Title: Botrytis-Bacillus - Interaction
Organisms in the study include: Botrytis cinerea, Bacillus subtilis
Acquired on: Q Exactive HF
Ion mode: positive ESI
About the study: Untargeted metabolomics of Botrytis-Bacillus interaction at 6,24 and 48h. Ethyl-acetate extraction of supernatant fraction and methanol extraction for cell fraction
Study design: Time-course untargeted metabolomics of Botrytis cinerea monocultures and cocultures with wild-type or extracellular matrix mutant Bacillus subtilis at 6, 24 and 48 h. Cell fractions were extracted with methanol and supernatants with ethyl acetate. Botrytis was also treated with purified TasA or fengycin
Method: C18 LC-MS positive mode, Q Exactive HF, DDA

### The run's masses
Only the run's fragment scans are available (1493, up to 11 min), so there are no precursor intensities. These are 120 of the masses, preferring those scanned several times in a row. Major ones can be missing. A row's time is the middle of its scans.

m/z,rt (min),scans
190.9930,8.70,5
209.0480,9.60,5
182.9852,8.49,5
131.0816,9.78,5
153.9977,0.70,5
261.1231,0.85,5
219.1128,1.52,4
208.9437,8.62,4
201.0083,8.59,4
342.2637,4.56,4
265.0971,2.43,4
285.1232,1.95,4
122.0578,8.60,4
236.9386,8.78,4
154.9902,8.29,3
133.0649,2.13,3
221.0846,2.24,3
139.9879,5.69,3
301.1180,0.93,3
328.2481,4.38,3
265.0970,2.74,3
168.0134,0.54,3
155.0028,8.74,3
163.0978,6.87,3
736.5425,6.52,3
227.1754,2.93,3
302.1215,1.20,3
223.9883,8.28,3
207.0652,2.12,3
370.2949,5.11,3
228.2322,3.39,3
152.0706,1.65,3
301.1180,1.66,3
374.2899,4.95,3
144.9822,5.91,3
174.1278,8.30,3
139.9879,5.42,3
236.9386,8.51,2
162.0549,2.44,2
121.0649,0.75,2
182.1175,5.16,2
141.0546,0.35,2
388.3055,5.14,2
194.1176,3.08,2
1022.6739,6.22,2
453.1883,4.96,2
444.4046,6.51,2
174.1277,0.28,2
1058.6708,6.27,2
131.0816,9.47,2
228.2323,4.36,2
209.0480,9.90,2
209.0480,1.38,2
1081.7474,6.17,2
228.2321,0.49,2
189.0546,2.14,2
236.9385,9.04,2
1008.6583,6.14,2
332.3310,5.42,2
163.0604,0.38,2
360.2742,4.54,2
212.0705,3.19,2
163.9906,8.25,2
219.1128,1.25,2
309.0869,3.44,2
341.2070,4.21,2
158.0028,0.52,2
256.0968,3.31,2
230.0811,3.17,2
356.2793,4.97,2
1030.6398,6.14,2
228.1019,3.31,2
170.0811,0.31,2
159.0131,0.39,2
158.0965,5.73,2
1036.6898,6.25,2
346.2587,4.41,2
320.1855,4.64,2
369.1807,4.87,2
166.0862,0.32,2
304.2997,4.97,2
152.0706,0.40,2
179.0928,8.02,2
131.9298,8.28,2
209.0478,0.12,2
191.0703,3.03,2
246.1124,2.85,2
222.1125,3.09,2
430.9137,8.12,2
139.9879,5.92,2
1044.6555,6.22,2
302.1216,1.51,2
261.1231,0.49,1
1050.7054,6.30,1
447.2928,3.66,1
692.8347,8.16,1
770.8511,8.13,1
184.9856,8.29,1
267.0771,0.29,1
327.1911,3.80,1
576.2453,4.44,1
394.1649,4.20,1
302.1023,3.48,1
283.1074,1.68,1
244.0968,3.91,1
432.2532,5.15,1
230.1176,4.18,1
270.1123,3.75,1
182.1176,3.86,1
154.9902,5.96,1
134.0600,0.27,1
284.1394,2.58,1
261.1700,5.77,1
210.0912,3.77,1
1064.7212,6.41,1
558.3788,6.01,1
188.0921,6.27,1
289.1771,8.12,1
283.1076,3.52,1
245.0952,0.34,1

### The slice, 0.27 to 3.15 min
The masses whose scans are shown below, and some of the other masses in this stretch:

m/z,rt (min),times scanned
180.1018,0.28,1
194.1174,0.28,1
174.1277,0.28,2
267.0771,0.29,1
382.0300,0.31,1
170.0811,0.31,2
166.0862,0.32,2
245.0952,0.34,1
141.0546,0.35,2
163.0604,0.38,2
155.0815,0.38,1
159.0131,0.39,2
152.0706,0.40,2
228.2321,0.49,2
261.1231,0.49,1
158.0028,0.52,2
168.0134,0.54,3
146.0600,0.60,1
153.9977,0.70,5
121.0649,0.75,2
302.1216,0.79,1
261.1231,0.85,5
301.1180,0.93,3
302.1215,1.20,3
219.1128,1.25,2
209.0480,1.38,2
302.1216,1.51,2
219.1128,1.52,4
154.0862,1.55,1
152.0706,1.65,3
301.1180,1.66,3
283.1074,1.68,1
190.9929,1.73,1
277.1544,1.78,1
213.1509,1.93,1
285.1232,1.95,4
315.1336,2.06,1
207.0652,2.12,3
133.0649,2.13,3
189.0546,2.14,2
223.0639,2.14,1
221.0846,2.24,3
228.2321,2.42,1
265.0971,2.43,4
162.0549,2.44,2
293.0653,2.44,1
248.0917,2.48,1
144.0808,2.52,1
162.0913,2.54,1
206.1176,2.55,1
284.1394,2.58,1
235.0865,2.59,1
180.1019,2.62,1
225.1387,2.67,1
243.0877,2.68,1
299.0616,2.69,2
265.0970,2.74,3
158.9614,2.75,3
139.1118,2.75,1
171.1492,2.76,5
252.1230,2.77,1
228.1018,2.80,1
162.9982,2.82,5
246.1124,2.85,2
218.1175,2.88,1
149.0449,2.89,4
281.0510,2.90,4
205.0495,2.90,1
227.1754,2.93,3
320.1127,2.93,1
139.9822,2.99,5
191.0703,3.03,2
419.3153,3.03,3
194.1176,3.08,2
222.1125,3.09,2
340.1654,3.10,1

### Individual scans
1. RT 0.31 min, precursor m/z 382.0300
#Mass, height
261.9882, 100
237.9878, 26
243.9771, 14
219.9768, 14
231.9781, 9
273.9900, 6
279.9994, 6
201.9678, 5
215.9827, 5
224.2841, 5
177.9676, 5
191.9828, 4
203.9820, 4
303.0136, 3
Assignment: Likely inorganic or metal-containing ion.

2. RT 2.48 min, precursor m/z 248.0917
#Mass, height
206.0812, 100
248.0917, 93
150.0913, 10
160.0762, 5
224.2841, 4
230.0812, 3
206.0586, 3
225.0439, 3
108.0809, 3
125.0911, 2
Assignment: Tentative composition C13H14NO4+.
Fragment ions: m/z 150.0913 C9H12NO+ loss of C4H2O3; m/z 160.0762 C10H10NO+ loss of C3H4O3; m/z 206.0812 C11H12NO3+ loss of C2H2O; m/z 248.0917 C13H14NO4+ precursor

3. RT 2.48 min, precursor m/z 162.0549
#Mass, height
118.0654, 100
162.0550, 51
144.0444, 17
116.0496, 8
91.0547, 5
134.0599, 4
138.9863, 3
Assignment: [M+H]+, C9H7NO2, O=C(O)c1c[nH]c2ccccc12, Indole-3-carboxylic acid [level 2]. Compound class: Organoheterocyclic compounds / Indoles and derivatives.
Fragment ions: m/z 91.0547 C7H7+ loss of C2HNO2; m/z 116.0496 C8H6N+ loss of CH2O2; m/z 118.0654 C8H8N+ loss of CO2; m/z 134.0599 C8H8NO+ loss of CO; m/z 144.0444 C9H6NO+ loss of H2O; m/z 162.0550 C9H8NO2+ precursor

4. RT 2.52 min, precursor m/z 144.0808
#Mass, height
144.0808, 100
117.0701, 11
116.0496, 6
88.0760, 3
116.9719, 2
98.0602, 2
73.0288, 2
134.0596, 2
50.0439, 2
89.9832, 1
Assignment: Ion formula C10H10N+; adduct and structure open.
Fragment ions: m/z 116.0496 C8H6N+ loss of C2H4; m/z 117.0701 C9H9+ loss of HCN; m/z 144.0808 C10H10N+ precursor

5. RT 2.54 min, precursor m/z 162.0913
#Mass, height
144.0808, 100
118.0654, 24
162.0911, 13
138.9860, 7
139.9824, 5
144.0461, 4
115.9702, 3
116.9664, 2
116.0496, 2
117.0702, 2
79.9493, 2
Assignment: Likely formula C10H11NO ([M+H]+, ion C10H12NO+). Likely class: Indoles and derivatives.
Fragment ions: m/z 118.0654 C8H8N+ loss of C2H4O; m/z 144.0808 C10H10N+ loss of H2O; m/z 162.0911 C10H12NO+ precursor

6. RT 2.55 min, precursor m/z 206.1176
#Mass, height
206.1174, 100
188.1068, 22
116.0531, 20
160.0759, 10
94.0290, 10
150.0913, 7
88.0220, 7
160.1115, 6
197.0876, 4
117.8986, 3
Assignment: Ion formula C12H16NO2+; adduct and structure open.
Fragment ions: m/z 94.0290 C5H4NO+ loss of C7H12O; m/z 150.0913 C9H12NO+ loss of C3H4O; m/z 160.0759 C10H10NO+ loss of C2H6O; m/z 160.1115 C11H14N+ loss of CH2O2; m/z 188.1068 C12H14NO+ loss of H2O; m/z 206.1174 C12H16NO2+ precursor

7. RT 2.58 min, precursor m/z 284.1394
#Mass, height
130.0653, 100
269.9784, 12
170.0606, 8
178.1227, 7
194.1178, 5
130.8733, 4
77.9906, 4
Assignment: Tentatively cyclo(L-Trp-L-Pro), O=C1NC(Cc2c[nH]c3ccccc23)C(=O)N2CCCC12 or a related isomer (C16H17N3O2, [M+H]+).
Fragment ions: m/z 130.0653 C9H8N+ loss of C7H10N2O2; m/z 170.0606 C11H8NO+ loss of C5H10N2O

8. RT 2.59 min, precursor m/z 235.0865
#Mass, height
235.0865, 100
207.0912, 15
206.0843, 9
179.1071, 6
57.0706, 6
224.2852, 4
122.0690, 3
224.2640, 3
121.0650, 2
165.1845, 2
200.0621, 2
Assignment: Tentative composition C15H11N2O+.

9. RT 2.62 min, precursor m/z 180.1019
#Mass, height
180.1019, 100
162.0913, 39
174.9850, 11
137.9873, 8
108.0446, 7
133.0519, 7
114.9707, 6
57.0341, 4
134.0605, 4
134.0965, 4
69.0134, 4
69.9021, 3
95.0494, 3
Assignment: Likely formula C10H13NO2 ([M+H]+, ion C10H14NO2+).
Fragment ions: m/z 57.0341 C3H5O+ loss of C7H9NO; m/z 95.0494 C6H7O+ loss of C4H7NO; m/z 108.0446 C6H6NO+ loss of C4H8O; m/z 133.0519 C8H7NO+•; m/z 134.0605 C8H8NO+ loss of C2H6O; m/z 134.0965 C9H12N+ loss of CH2O2; m/z 162.0913 C10H12NO+ loss of H2O; m/z 180.1019 C10H14NO2+ precursor

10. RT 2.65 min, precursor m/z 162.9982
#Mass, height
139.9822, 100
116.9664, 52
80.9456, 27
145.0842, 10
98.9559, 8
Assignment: Likely inorganic or metal-containing ion.

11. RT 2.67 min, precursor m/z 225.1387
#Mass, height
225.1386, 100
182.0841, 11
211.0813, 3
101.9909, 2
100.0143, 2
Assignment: Likely formula C15H16N2 ([M+H]+, ion C15H17N2+).
Fragment ions: m/z 182.0841 C12H10N2+•; m/z 225.1386 C15H17N2+ precursor

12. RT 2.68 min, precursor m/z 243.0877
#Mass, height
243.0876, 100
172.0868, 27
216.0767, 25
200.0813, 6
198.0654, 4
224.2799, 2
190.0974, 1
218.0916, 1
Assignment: [M+H]+ of lumichrome (C12H10N4O2); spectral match. Cc1cc2nc3nc(O)nc(O)c3nc2cc1C No standard was run, so an isomer is possible. (Organoheterocyclic compounds / Pteridines and derivatives).
Fragment ions: m/z 172.0868 C10H10N3+ loss of C2HNO2; m/z 200.0813 C11H10N3O+ loss of HNCO; m/z 216.0767 C11H10N3O2+ loss of HCN; m/z 243.0876 C12H11N4O2+ precursor

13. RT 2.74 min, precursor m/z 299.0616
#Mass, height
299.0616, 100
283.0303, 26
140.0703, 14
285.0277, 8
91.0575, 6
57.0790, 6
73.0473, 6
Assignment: Tentative composition C12H16N2O3PS+. This scan alone may not settle the call.

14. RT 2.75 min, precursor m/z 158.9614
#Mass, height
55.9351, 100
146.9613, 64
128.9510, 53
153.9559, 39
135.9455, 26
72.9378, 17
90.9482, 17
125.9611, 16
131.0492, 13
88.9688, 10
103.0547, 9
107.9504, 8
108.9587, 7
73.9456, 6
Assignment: Likely salt cluster ion.

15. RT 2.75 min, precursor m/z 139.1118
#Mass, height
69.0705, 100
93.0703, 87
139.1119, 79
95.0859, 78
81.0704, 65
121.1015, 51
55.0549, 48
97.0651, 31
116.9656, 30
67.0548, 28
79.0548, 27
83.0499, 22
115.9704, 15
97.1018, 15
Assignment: Ion formula C9H15O+; adduct and structure open.
Fragment ions: m/z 55.0549 C4H7+ loss of C5H8O; m/z 67.0548 C5H7+ loss of C4H8O; m/z 69.0705 C5H9+ loss of C4H6O; m/z 79.0548 C6H7+ loss of C3H8O; m/z 81.0704 C6H9+ loss of C3H6O; m/z 83.0499 C5H7O+ loss of C4H8; m/z 93.0703 C7H9+ loss of C2H6O; m/z 95.0859 C7H11+ loss of C2H4O; m/z 97.0651 C6H9O+ loss of C3H6; m/z 97.1018 C7H13+ loss of C2H2O; m/z 121.1015 C9H13+ loss of H2O; m/z 139.1119 C9H15O+ precursor

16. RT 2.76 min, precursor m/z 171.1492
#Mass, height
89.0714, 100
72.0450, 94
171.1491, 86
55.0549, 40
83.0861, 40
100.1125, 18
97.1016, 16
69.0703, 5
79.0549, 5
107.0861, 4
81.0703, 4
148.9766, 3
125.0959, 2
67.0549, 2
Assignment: Likely formula C9H18N2O ([M+H]+, ion C9H19N2O+).
Chance of each structure for C9H18N2O [M+H]+: 3-Cyclohexyl-1,1-dimethylurea, CN(C)C(=O)NC1CCCCC1 0.27; none of these 0.73
Fragment ions: m/z 55.0549 C4H7+ loss of C5H12N2O; m/z 69.0703 C5H9+ loss of C4H10N2O; m/z 72.0450 C3H6NO+ loss of C6H13N; m/z 79.0549 C6H7+; m/z 83.0861 C6H11+ loss of C3H8N2O; m/z 89.0714 C3H9N2O+ loss of C6H10; m/z 97.1016 C7H13+ loss of C2H6N2O; m/z 100.1125 C6H14N+ loss of C3H5NO; m/z 171.1491 C9H19N2O+ precursor

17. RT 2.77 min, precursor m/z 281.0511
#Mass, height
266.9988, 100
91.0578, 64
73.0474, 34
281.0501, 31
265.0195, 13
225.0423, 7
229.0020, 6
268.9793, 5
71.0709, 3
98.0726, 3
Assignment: Likely siloxane background ion.

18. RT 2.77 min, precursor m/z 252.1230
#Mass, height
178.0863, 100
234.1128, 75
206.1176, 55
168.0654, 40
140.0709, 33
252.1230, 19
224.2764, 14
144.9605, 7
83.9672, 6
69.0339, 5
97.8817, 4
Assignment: Ion formula C13H18NO4+; adduct and structure open.
Fragment ions: m/z 69.0339 C4H5O+ loss of C9H13NO3; m/z 140.0709 C7H10NO2+ loss of C6H8O2; m/z 168.0654 C8H10NO3+ loss of C5H8O; m/z 178.0863 C10H12NO2+ loss of C3H6O2; m/z 206.1176 C12H16NO2+ loss of CH2O2; m/z 234.1128 C13H16NO3+ loss of H2O; m/z 252.1230 C13H18NO4+ precursor

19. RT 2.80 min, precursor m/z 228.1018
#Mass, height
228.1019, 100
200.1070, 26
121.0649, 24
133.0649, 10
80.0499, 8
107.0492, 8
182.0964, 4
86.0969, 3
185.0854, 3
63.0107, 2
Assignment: Ion formula C14H14NO2+; adduct and structure open.
Fragment ions: m/z 80.0499 C5H6N+ loss of C9H8O2; m/z 107.0492 C7H7O+ loss of C7H7NO; m/z 121.0649 C8H9O+ loss of C6H5NO; m/z 133.0649 C9H9O+ loss of C5H5NO; m/z 182.0964 C13H12N+ loss of CH2O2; m/z 200.1070 C13H14NO+ loss of CO; m/z 228.1019 C14H14NO2+ precursor

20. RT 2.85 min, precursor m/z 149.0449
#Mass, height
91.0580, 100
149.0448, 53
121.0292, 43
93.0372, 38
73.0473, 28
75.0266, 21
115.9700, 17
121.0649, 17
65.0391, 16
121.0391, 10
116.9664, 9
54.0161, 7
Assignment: No formula scored well. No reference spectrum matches.

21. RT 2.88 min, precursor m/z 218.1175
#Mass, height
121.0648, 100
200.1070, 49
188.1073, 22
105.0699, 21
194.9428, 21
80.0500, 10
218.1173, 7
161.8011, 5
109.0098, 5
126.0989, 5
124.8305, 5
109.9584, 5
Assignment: Likely formula C13H15NO2 ([M+H]+, ion C13H16NO2+).
Chance of each structure for C13H15NO2 [M+H]+: OCc1cccn1CCc1ccc(O)cc1 (in silico) 0.14; [4-[[3-(hydroxymethyl)pyrrol-1-yl]methyl]phenyl]methanol, OCc1ccc(Cn2ccc(CO)c2)cc1 0.05; none of these 0.81
Fragment ions: m/z 80.0500 C5H6N+ loss of C8H10O2; m/z 105.0699 C8H9+ loss of C5H7NO2; m/z 121.0648 C8H9O+ loss of C5H7NO; m/z 188.1073 C12H14NO+ loss of CH2O; m/z 200.1070 C13H14NO+ loss of H2O; m/z 218.1173 C13H16NO2+ precursor

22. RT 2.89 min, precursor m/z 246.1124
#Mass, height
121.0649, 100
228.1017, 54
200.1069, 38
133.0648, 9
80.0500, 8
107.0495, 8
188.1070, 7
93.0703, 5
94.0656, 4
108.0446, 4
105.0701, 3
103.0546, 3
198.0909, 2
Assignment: Ion formula C14H16NO3+; adduct and structure open.
Fragment ions: m/z 80.0500 C5H6N+ loss of C9H10O3; m/z 93.0703 C7H9+ loss of C7H7NO3; m/z 107.0495 C7H7O+ loss of C7H9NO2; m/z 121.0649 C8H9O+ loss of C6H7NO2; m/z 133.0648 C9H9O+ loss of C5H7NO2; m/z 188.1070 C12H14NO+ loss of C2H2O2; m/z 200.1069 C13H14NO+ loss of CH2O2; m/z 228.1017 C14H14NO2+ loss of H2O

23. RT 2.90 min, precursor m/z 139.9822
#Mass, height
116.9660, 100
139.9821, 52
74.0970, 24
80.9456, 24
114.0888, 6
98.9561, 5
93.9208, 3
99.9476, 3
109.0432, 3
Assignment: Likely inorganic or metal-containing ion.

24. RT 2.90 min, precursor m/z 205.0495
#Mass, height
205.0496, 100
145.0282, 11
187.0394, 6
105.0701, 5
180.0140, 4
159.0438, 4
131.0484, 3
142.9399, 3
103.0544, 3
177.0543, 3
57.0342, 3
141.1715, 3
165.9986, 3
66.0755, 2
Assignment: Ion formula C11H9O4+; adduct and structure open.
Chance of each structure for C11H8O4 [M+H]+: 8-Acetyl-7-hydroxycoumarin, CC(=O)c1c(O)ccc2ccc(=O)oc12 0.04; Droserone, CC1=C(O)c2cccc(O)c2C(=O)C1=O 0.04; 2,5-dihydroxy-7-methylnaphthalene-1,4-dione, Cc1cc(O)c2c(c1)C(=O)C(O)=CC2=O 0.03; none of these 0.89
Fragment ions: m/z 57.0342 C3H5O+ loss of C8H4O3; m/z 103.0544 C8H7+ loss of C3H2O4; m/z 105.0701 C8H9+ loss of C3O4; m/z 145.0282 C9H5O2+ loss of C2H4O2; m/z 159.0438 C10H7O2+ loss of CH2O2; m/z 177.0543 C10H9O3+ loss of CO; m/z 187.0394 C11H7O3+ loss of H2O; m/z 205.0496 C11H9O4+ precursor

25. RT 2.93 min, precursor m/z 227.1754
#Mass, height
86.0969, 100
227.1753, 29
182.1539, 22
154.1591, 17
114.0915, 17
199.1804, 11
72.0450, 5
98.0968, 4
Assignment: Ion formula C12H23N2O2+; adduct and structure open. Likely class: Carboxylic acids and derivatives.
Fragment ions: m/z 72.0450 C3H6NO+ loss of C9H17NO; m/z 86.0969 C5H12N+ loss of C7H11NO2; m/z 114.0915 C6H12NO+ loss of C6H11NO; m/z 154.1591 C10H20N+ loss of C2H3NO2; m/z 182.1539 C11H20NO+ loss of CH3NO; m/z 199.1804 C11H23N2O+ loss of CO; m/z 227.1753 C12H23N2O2+ precursor

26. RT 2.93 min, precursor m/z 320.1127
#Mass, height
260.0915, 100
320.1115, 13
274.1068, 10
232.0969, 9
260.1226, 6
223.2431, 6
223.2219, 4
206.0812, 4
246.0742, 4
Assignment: Likely formula C16H17NO6 ([M+H]+, ion C16H18NO6+).
Chance of each structure for C16H17NO6 [M+H]+: COC1=CC(=O)c2c(c(COC(C)=O)c3n2CCCC3O)C1=O 0.10; none of these 0.90
Fragment ions: m/z 232.0969 C13H14NO3+ loss of C3H4O3; m/z 260.0915 C14H14NO4+ loss of C2H4O2; m/z 320.1115 C16H18NO6+ precursor

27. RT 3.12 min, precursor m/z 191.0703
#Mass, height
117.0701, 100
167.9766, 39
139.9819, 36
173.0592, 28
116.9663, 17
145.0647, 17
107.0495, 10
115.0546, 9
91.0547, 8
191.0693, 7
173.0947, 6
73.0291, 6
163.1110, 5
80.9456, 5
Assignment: Ion formula C11H11O3+; adduct and structure open.
Fragment ions: m/z 73.0291 C3H5O2+ loss of C8H6O; m/z 91.0547 C7H7+ loss of C4H4O3; m/z 107.0495 C7H7O+ loss of C4H4O2; m/z 115.0546 C9H7+ loss of C2H4O3; m/z 117.0701 C9H9+ loss of C2H2O3; m/z 145.0647 C10H9O+ loss of CH2O2; m/z 173.0592 C11H9O2+ loss of H2O; m/z 191.0693 C11H11O3+ precursor

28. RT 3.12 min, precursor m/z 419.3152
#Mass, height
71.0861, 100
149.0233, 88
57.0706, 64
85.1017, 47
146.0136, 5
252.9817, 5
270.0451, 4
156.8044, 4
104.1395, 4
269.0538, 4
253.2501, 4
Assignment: Likely formula C26H42O4 ([M+H]+, ion C26H43O4+). Likely class: Benzene and substituted derivatives.
Fragment ions: m/z 57.0706 C4H9+; m/z 71.0861 C5H11+; m/z 85.1017 C6H13+; m/z 149.0233 C8H5O3+

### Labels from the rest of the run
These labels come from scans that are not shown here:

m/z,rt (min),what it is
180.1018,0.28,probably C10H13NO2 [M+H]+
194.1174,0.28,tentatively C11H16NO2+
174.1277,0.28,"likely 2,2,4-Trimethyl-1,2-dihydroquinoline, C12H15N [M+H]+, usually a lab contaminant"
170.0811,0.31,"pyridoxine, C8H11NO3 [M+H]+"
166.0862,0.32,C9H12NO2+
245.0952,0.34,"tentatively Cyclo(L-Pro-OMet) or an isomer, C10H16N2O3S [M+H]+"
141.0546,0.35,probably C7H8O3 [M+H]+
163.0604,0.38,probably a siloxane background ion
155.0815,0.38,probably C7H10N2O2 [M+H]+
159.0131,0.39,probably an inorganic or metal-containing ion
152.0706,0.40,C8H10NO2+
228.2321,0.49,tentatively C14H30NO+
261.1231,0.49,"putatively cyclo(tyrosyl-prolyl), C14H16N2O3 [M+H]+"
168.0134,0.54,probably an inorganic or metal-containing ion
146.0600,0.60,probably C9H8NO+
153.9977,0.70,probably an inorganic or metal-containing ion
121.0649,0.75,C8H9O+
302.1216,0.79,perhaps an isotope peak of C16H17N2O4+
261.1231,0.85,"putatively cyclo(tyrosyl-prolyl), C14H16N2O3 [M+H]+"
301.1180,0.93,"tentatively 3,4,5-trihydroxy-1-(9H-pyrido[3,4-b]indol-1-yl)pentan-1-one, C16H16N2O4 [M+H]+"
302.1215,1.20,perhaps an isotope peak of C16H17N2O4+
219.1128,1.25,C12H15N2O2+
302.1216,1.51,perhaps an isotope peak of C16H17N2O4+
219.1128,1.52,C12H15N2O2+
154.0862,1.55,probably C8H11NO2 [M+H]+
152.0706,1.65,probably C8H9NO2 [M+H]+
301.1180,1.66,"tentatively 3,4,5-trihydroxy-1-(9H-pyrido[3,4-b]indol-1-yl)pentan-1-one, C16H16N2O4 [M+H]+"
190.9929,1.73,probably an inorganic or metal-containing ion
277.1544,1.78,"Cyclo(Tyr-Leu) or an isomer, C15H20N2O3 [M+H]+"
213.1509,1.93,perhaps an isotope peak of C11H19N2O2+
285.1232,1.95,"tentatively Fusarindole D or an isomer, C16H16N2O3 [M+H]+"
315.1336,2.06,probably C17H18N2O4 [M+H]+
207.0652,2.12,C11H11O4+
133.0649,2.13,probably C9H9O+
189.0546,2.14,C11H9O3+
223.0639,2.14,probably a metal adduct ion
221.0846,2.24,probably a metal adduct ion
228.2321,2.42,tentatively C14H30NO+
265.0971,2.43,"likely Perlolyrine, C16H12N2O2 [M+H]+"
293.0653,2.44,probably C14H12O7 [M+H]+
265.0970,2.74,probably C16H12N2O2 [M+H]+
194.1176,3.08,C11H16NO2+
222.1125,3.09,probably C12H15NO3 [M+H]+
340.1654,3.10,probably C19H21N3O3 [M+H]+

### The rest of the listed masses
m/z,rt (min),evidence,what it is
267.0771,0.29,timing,probably [M+Na]+ of the molecule that gives 245.0952 (tentatively Cyclo(L-Pro-OMet) or an isomer)
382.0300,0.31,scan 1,probably an inorganic or metal-containing ion
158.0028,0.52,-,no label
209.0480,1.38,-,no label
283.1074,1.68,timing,probably [M+H-H2O]+ of the molecule that gives 301.1180 (C16H16N2O4)
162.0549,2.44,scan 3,"putatively Indole-3-carboxylic acid, C9H7NO2 [M+H]+"
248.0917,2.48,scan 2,tentatively C13H14NO4+
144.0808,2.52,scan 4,C10H10N+
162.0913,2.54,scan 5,probably C10H11NO [M+H]+
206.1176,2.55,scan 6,C12H16NO2+
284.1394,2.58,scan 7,"tentatively cyclo(L-Trp-L-Pro) or an isomer, C16H17N3O2 [M+H]+"
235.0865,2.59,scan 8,tentatively C15H11N2O+
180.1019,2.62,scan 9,probably C10H13NO2 [M+H]+
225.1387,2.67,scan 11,probably C15H16N2 [M+H]+
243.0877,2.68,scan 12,"putatively lumichrome, C12H10N4O2 [M+H]+"
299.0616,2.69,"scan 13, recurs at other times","tentatively C12H16N2O3PS+ (perhaps background, or a peak's tail)"
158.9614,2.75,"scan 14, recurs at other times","probably a salt cluster ion (perhaps background, or a peak's tail)"
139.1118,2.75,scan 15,C9H15O+
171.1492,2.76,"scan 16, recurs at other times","probably C9H18N2O [M+H]+ (perhaps background, or a peak's tail)"
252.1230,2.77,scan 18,C13H18NO4+
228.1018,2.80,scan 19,C14H14NO2+
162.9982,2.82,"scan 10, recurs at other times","probably an inorganic or metal-containing ion (perhaps background, or a peak's tail)"
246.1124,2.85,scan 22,C14H16NO3+
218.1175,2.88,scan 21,probably C13H15NO2 [M+H]+
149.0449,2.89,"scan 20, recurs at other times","no label (perhaps background, or a peak's tail)"
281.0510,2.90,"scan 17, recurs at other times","probably a siloxane background ion (perhaps background, or a peak's tail)"
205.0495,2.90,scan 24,C11H9O4+
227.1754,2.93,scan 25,C12H23N2O2+
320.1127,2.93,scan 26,probably C16H17NO6 [M+H]+
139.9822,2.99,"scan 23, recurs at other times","probably an inorganic or metal-containing ion (perhaps background, or a peak's tail)"
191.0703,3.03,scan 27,C11H11O3+
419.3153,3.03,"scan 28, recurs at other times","probably C26H42O4 [M+H]+ (perhaps background, or a peak's tail)"

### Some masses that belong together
- At 0.34 min, 2 masses probably come from one molecule, tentatively Cyclo(L-Pro-OMet) or an isomer (C10H16N2O3S): 245.0952 [M+H]+ and 267.0771 [M+Na]+.
- At 1.66 min, 2 masses probably come from one molecule, tentatively 3,4,5-trihydroxy-1-(9H-pyrido[3,4-b]indol-1-yl)pentan-1-one (C16H16N2O4): 301.1180 [M+H]+ and 283.1074 [M+H-H2O]+.